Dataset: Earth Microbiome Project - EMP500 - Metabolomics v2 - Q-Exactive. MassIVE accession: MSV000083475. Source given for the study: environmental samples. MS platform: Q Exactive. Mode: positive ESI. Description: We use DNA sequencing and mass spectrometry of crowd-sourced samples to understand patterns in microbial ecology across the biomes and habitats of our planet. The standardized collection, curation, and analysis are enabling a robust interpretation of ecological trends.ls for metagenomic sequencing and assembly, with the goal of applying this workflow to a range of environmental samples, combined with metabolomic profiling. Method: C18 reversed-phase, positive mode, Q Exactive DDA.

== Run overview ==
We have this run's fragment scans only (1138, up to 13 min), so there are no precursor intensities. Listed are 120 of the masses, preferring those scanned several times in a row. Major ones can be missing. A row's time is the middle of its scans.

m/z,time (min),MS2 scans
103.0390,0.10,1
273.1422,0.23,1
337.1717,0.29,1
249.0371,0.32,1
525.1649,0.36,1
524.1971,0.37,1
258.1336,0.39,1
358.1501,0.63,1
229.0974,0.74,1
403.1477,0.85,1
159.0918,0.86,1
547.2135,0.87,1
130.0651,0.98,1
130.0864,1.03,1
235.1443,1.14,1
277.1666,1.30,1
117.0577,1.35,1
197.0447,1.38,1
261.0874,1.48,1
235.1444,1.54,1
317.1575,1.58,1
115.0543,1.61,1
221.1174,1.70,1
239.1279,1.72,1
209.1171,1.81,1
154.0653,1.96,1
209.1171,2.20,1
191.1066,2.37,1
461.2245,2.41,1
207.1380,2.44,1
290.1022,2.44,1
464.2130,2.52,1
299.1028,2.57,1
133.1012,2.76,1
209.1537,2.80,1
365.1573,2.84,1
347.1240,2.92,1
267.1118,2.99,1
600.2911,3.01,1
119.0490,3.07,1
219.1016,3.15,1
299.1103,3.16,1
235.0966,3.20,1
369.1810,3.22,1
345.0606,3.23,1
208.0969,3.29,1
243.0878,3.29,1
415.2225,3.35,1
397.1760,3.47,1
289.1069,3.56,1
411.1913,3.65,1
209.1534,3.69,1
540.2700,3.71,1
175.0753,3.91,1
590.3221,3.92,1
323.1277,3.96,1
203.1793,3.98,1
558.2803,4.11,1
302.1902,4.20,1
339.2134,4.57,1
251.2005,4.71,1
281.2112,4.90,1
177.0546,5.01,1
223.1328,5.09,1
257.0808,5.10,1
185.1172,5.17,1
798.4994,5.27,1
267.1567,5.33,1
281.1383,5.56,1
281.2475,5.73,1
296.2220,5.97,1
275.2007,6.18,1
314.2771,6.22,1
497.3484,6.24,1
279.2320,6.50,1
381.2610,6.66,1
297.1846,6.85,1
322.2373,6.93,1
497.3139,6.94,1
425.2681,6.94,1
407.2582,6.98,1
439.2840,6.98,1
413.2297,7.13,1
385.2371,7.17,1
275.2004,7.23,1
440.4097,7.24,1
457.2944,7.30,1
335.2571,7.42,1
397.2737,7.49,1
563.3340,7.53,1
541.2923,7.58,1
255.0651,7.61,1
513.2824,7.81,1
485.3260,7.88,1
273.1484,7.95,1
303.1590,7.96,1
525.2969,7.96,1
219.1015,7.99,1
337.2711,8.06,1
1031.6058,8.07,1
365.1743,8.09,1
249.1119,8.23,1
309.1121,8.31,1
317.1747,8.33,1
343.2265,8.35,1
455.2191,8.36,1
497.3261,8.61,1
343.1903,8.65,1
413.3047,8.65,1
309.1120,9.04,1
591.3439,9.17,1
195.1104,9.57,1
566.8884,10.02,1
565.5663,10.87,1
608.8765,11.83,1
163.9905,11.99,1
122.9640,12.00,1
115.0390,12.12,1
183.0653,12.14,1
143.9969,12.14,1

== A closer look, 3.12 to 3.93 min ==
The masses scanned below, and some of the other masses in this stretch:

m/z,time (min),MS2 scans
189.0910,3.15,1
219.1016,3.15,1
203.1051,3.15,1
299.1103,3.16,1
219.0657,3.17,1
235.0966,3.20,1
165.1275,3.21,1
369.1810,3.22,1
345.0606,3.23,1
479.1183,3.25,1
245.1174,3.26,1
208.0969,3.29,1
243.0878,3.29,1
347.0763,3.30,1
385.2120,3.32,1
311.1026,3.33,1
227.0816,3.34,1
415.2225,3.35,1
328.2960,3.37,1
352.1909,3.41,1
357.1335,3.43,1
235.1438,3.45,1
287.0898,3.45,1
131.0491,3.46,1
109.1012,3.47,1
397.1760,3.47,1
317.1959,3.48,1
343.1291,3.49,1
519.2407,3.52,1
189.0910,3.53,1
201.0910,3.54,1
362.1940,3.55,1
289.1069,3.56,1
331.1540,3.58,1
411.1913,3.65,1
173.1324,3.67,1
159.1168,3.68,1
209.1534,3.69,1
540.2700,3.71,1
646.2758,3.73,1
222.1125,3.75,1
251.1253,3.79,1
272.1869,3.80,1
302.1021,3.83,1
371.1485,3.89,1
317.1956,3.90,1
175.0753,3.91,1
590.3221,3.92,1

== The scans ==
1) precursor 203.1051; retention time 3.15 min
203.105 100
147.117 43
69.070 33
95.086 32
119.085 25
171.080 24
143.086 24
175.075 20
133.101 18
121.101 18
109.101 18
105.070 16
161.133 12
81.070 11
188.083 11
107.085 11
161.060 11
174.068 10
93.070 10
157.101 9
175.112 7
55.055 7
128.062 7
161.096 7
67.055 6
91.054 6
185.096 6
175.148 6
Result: Low-mass fragments fit 157.101 C12H13+, 147.117 C11H15+, 143.086 C11H11+, 133.101 C10H13+, 121.101 C9H13+, 119.085 C9H11+, 109.101 C8H13+, 107.085 C8H11+, 105.070 C8H9+, 95.086 C7H11+, 93.070 C7H9+, 91.054 C7H7+, 81.070 C6H9+, 69.070 C5H9+, 67.055 C5H7+.

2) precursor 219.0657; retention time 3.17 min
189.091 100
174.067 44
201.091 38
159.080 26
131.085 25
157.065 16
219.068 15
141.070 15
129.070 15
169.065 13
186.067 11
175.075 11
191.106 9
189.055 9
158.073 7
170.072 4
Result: Best ion formula, uncertain: C12H11O4+. This spectrum alone may not be enough to confirm it.

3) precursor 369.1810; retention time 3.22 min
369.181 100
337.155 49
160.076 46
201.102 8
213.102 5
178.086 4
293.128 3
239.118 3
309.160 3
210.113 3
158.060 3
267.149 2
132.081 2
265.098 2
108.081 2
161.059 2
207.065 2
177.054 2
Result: [M+H]+ of Mitraphylline (C21H24N2O4); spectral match. c1cccc2c1N=C(O)C21CCN2CC3C(C)OC=C(C(=O)OC)C3CC21.
Assigned peaks:
- m/z 108.081 C7H10N+
- m/z 132.081 C9H10N+
- m/z 158.060 C10H8NO+
- m/z 160.076 C10H10NO+
- m/z 178.086 C10H12NO2+
- m/z 201.102 C12H13N2O+
- m/z 210.113 C11H16NO3+
- m/z 213.102 C13H13N2O+
- m/z 239.118 C15H15N2O+
- m/z 265.098 C16H13N2O2+
- m/z 267.149 C17H19N2O+
- m/z 293.128 C18H17N2O2+ (C3H8O2 lost)
- m/z 309.160 C19H21N2O2+ (piece *C1=COC(C)C2CN3CCC4(C(O)=Nc5ccccc54)C3CC12)
- m/z 337.155 C20H21N2O3+ (CH4O lost)
- m/z 369.181 C21H25N2O4+ precursor

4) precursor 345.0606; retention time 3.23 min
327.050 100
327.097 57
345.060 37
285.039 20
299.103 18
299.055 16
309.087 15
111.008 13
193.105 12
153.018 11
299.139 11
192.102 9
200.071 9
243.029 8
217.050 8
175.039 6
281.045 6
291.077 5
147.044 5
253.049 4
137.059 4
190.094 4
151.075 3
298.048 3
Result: Composition C17H13O8+; not identified further. Estimated probability 0.98.
Assigned peaks:
- m/z 111.008 C5H3O3+
- m/z 147.044 C9H7O2+
- m/z 153.018 C7H5O4+
- m/z 175.039 C10H7O3+
- m/z 217.050 C12H9O4+
- m/z 243.029 C13H7O5+
- m/z 253.049 C15H9O4+ (C2H4O4 lost)
- m/z 281.045 C16H9O5+ (CH2O2 + H2O lost)
- m/z 285.039 C15H9O6+ (C2H4O2 lost)
- m/z 299.055 C16H11O6+ (CH2O2 lost)
- m/z 327.050 C17H11O7+ (H2O lost)
- m/z 345.060 C17H13O8+ precursor

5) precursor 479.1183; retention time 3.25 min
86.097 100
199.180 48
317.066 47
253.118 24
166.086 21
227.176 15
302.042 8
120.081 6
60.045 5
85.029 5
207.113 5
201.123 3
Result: Mass differences fit C6H10O5 to 317.066. Low-mass fragments fit 166.086 C9H12NO2+, 120.081 C8H10N+, 86.097 C5H12N+, 60.045 C2H6NO+.

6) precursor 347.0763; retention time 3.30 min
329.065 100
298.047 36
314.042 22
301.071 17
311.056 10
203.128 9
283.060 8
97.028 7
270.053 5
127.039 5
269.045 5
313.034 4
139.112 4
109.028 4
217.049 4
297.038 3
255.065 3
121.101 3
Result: Composition C17H15O8+; not identified further. Estimated probability 0.99.
Assigned peaks:
- m/z 97.028 C5H5O2+
- m/z 127.039 C6H7O3+
- m/z 269.045 C15H9O5+ (C2H6O3 lost)
- m/z 283.060 C16H11O5+ (CH2O2 + H2O lost)
- m/z 298.047 C16H10O6+•
- m/z 301.071 C16H13O6+ (CH2O2 lost)
- m/z 311.056 C17H11O6+ (2 H2O lost)
- m/z 313.034 C16H9O7+
- m/z 314.042 C16H10O7+•
- m/z 329.065 C17H13O7+ (H2O lost)

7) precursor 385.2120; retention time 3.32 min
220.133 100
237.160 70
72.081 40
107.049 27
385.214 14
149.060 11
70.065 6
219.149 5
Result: Composition C22H29N2O4+; not identified further. Estimated probability 0.98.
Assigned peaks:
- m/z 70.065 C4H8N+
- m/z 72.081 C4H10N+
- m/z 107.049 C7H7O+
- m/z 149.060 C9H9O2+
- m/z 219.149 C13H19N2O+
- m/z 220.133 C13H18NO2+
- m/z 237.160 C13H21N2O2+
- m/z 385.214 C22H29N2O4+ precursor

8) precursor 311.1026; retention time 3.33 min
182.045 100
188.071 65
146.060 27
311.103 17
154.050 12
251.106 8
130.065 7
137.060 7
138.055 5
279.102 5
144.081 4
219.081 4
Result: Best ion formula, uncertain: C17H15N2O4+. Estimated probability 0.56.
Assigned peaks:
- m/z 130.065 C9H8N+
- m/z 137.060 C8H9O2+
- m/z 138.055 C7H8NO2+
- m/z 144.081 C10H10N+
- m/z 146.060 C9H8NO+
- m/z 154.050 C7H8NO3+
- m/z 182.045 C8H8NO4+
- m/z 188.071 C11H10NO2+
- m/z 311.103 C17H15N2O4+ precursor

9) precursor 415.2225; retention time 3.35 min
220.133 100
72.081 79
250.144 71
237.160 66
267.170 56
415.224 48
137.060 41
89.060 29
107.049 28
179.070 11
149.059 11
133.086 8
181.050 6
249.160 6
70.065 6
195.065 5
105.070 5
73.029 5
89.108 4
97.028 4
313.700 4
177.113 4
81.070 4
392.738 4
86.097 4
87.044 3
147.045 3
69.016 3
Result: C23H31N2O5+; most likely C23H30N2O5 as [M+H]+. No structure assigned. Estimated probability 0.98.
Assigned peaks:
- m/z 70.065 C4H8N+
- m/z 72.081 C4H10N+
- m/z 73.029 C3H5O2+
- m/z 89.108 C4H13N2+
- m/z 97.028 C5H5O2+
- m/z 105.070 C8H9+
- m/z 107.049 C7H7O+
- m/z 137.060 C8H9O2+
- m/z 149.059 C9H9O2+
- m/z 179.070 C10H11O3+
- m/z 181.050 C9H9O4+
- m/z 195.065 C10H11O4+
- m/z 220.133 C13H18NO2+
- m/z 237.160 C13H21N2O2+
- m/z 249.160 C14H21N2O2+
- m/z 250.144 C14H20NO3+
- m/z 267.170 C14H23N2O3+
- m/z 415.224 C23H31N2O5+ precursor
Candidates for C23H30N2O5 [M+H]+, with the chance of each:
- COc1cc(CCC(=O)NCCCCNC(=O)CCc2ccc(O)cc2)ccc1O (in silico): 21%
- none of these: 79%

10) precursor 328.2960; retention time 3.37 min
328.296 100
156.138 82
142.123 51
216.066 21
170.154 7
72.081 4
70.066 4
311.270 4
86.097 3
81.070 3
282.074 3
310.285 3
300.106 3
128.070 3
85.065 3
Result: Composition C18H38N3O2+; not identified further. Estimated probability 0.98.
Assigned peaks:
- m/z 70.066 C4H8N+
- m/z 72.081 C4H10N+
- m/z 142.123 C8H16NO+
- m/z 156.138 C9H18NO+
- m/z 170.154 C10H20NO+
- m/z 311.270 C18H35N2O2+ (NH3 lost)
- m/z 328.296 C18H38N3O2+ precursor

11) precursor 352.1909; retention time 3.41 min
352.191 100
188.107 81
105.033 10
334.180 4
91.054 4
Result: Composition C22H26NO3+; not identified further. Estimated probability 0.98.
Assigned peaks:
- m/z 91.054 C7H7+
- m/z 105.033 C7H5O+
- m/z 188.107 C12H14NO+
- m/z 334.180 C22H24NO2+ (H2O lost)
- m/z 352.191 C22H26NO3+ precursor

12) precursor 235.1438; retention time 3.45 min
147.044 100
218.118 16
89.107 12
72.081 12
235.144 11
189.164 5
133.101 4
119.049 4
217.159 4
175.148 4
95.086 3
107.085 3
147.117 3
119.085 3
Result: Composition C13H19N2O2+; not identified further. Estimated probability 1.00.
Assigned peaks:
- m/z 72.081 C4H10N+
- m/z 89.107 C4H13N2+
- m/z 133.101 C10H13+
- m/z 147.044 C9H7O2+ (C4H12N2 lost)
- m/z 218.118 C13H16NO2+ (NH3 lost)
- m/z 235.144 C13H19N2O2+ precursor

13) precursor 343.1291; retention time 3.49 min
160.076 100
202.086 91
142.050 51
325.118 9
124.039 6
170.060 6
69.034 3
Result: Best ion formula, uncertain: C18H19N2O5+. Estimated probability 0.85.
Assigned peaks:
- m/z 124.039 C6H6NO2+
- m/z 142.050 C6H8NO3+
- m/z 160.076 C10H10NO+
- m/z 170.060 C11H8NO+
- m/z 202.086 C12H12NO2+
- m/z 325.118 C18H17N2O4+ (H2O lost)
Candidates for C18H18N2O5 [M+H]+, with the chance of each:
- CC1(C)Oc2ccc(C#N)cc2C(n2cc(C(O)O)ccc2=O)C1O: 10%
- none of these: 90%

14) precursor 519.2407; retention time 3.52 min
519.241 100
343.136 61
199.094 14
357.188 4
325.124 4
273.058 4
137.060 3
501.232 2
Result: C22H40NaO12+; most likely C22H40O12 as [M+Na]+. No structure assigned. Estimated probability 0.93.
Assigned peaks:
- m/z 137.060 C8H9O2+
- m/z 199.094 C8H16NaO4+
- m/z 273.058 C9H14NaO8+
- m/z 343.136 C14H24NaO8+
- m/z 357.188 C16H30NaO7+
- m/z 519.241 C22H40NaO12+ precursor

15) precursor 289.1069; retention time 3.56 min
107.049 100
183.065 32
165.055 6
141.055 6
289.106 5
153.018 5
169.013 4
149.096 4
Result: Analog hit: 1-(2,6-dimethoxyphenyl)-3-(4-hydroxyphenyl)propan-1-one | COc1cccc(OC)c1C(=O)CCc1ccc(O)cc1 | [M+H]+ | delta +1.9793 | +O -CH2. So [M+H]+ of C16H16O5. Treat the relationship as a lead only.
Assigned peaks:
- m/z 107.049 C7H7O+
- m/z 141.055 C7H9O3+
- m/z 165.055 C9H9O3+
- m/z 183.065 C9H11O4+
- m/z 289.106 C16H17O5+ precursor

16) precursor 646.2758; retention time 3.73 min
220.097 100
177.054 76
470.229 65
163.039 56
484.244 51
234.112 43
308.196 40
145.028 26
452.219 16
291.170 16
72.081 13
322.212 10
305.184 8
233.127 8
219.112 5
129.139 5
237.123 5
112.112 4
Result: C35H40N3O9+; most likely C35H39N3O9 as [M+H]+. No structure assigned. Estimated probability 0.99. Class: Cinnamic acids and derivatives.
Assigned peaks:
- m/z 72.081 C4H10N+
- m/z 112.112 C7H14N+
- m/z 129.139 C7H17N2+
- m/z 145.028 C9H5O2+
- m/z 163.039 C9H7O3+
- m/z 177.054 C10H9O3+
- m/z 219.112 C12H15N2O2+
- m/z 220.097 C12H14NO3+
- m/z 234.112 C13H16NO3+
- m/z 237.123 C12H17N2O3+
- m/z 291.170 C16H23N2O3+
- m/z 308.196 C16H26N3O3+
- m/z 322.212 C17H28N3O3+
- m/z 452.219 C27H32O6+•
- m/z 470.229 C25H32N3O6+
- m/z 484.244 C26H34N3O6+
Candidates for C35H39N3O9 [M+H]+, with the chance of each:
- COc1cc(C=CC(=O)NCCCN(CCCCNC(=O)C=Cc2ccc(O)c(O)c2)C(=O)C=Cc2ccc(O)c(O)c2)ccc1O: 27%
- COc1cc(C=CC(=O)NCCCCN(CCCNC(=O)C=Cc2ccc(O)c(O)c2)C(=O)C=Cc2ccc(O)c(O)c2)ccc1O (in silico): 9%
- none of these: 64%

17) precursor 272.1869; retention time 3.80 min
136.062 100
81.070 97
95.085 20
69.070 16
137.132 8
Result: Best ion formula, uncertain: C15H22N5+. Estimated probability 0.51.
Assigned peaks:
- m/z 69.070 C5H9+
- m/z 81.070 C6H9+
- m/z 95.085 C7H11+
- m/z 136.062 C5H6N5+
- m/z 137.132 C10H17+

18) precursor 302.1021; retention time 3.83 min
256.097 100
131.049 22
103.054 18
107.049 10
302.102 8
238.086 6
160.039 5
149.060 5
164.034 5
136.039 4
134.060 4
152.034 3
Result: C16H16NO5+; most likely C16H15NO5 as [M+H]+. No structure assigned. Estimated probability 0.99.
Assigned peaks:
- m/z 103.054 C8H7+
- m/z 107.049 C7H7O+
- m/z 131.049 C9H7O+
- m/z 136.039 C7H6NO2+
- m/z 149.060 C9H9O2+
- m/z 160.039 C9H6NO2+
- m/z 164.034 C8H6NO3+
- m/z 238.086 C15H12NO2+ (CH2O2 + H2O lost)
- m/z 256.097 C15H14NO3+ (CH2O2 lost)
- m/z 302.102 C16H16NO5+ precursor
Candidates for C16H15NO5 [M+H]+, with the chance of each:
- O=C(O)c1ccc(O)c(NC(Cc2ccccc2)C(=O)O)c1: 14%
- none of these: 86%

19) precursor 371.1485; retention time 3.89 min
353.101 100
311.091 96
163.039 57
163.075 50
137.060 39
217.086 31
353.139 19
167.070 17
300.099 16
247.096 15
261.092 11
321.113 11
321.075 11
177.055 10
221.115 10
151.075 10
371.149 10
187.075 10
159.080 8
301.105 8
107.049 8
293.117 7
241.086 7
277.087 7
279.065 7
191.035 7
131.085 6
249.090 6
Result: Best ion formula, uncertain: C21H23O6+. Estimated probability 0.54.
Assigned peaks:
- m/z 107.049 C7H7O+
- m/z 131.085 C10H11+
- m/z 137.060 C8H9O2+
- m/z 151.075 C9H11O2+
- m/z 159.080 C11H11O+
- m/z 163.039 C9H7O3+
- m/z 163.075 C10H11O2+
- m/z 167.070 C9H11O3+
- m/z 177.055 C10H9O3+
- m/z 187.075 C12H11O2+
- m/z 191.035 C10H7O4+
- m/z 217.086 C13H13O3+
- m/z 241.086 C15H13O3+
- m/z 247.096 C14H15O4+
- m/z 277.087 C18H13O3+
- m/z 293.117 C19H17O3+ (C2H6O3 lost)
- m/z 300.099 C17H16O5+•
- m/z 311.091 C18H15O5+ (C3H8O lost)
- m/z 321.113 C20H17O4+
- m/z 353.139 C21H21O5+ (H2O lost)
- m/z 371.149 C21H23O6+ precursor

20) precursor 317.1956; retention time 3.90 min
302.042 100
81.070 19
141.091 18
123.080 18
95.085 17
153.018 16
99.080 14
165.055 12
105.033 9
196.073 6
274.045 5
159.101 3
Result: Composition C16H29O6+; not identified further. A better scan would help confirm this. Estimated probability 0.97.
Assigned peaks:
- m/z 81.070 C6H9+
- m/z 95.085 C7H11+
- m/z 99.080 C6H11O+
- m/z 105.033 C7H5O+
- m/z 123.080 C8H11O+
- m/z 141.091 C8H13O2+
- m/z 153.018 C7H5O4+
- m/z 165.055 C9H9O3+

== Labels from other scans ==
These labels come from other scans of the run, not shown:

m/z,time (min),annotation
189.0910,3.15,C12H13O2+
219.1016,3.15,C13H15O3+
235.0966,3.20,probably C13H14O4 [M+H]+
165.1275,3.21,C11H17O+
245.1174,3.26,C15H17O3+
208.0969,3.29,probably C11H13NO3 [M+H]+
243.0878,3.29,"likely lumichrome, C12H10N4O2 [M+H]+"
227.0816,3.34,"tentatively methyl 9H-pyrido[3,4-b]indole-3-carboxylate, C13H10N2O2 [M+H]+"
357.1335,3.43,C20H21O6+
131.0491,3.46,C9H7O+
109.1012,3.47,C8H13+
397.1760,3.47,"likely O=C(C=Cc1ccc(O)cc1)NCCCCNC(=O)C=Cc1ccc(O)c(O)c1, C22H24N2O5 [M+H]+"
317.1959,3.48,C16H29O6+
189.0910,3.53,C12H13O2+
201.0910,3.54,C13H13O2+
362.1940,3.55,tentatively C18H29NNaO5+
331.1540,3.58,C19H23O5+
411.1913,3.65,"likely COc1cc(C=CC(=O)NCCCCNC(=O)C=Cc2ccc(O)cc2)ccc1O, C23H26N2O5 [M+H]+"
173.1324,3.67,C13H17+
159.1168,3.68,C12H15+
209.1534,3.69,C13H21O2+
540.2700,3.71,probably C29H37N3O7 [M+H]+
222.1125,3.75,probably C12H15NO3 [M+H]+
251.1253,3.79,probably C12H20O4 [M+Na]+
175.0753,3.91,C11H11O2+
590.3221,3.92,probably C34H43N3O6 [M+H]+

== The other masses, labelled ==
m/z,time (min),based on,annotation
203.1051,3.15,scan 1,no label
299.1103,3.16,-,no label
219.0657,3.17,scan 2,tentatively C12H11O4+
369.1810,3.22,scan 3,"putatively Mitraphylline, C21H24N2O4 [M+H]+"
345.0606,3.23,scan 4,C17H13O8+
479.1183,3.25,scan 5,no label
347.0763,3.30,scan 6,C17H15O8+
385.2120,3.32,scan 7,C22H29N2O4+
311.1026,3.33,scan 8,tentatively C17H15N2O4+
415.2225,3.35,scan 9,probably C23H30N2O5 [M+H]+
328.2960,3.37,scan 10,C18H38N3O2+
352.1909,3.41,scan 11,C22H26NO3+
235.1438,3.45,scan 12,C13H19N2O2+
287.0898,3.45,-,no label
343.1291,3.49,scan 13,tentatively C18H19N2O5+
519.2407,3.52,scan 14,probably C22H40O12 [M+Na]+
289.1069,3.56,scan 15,probably C16H16O5 [M+H]+
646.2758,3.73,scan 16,probably C35H39N3O9 [M+H]+
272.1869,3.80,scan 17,tentatively C15H22N5+
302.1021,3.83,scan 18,probably C16H15NO5 [M+H]+
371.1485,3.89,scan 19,tentatively C21H23O6+
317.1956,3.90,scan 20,probably C16H29O6+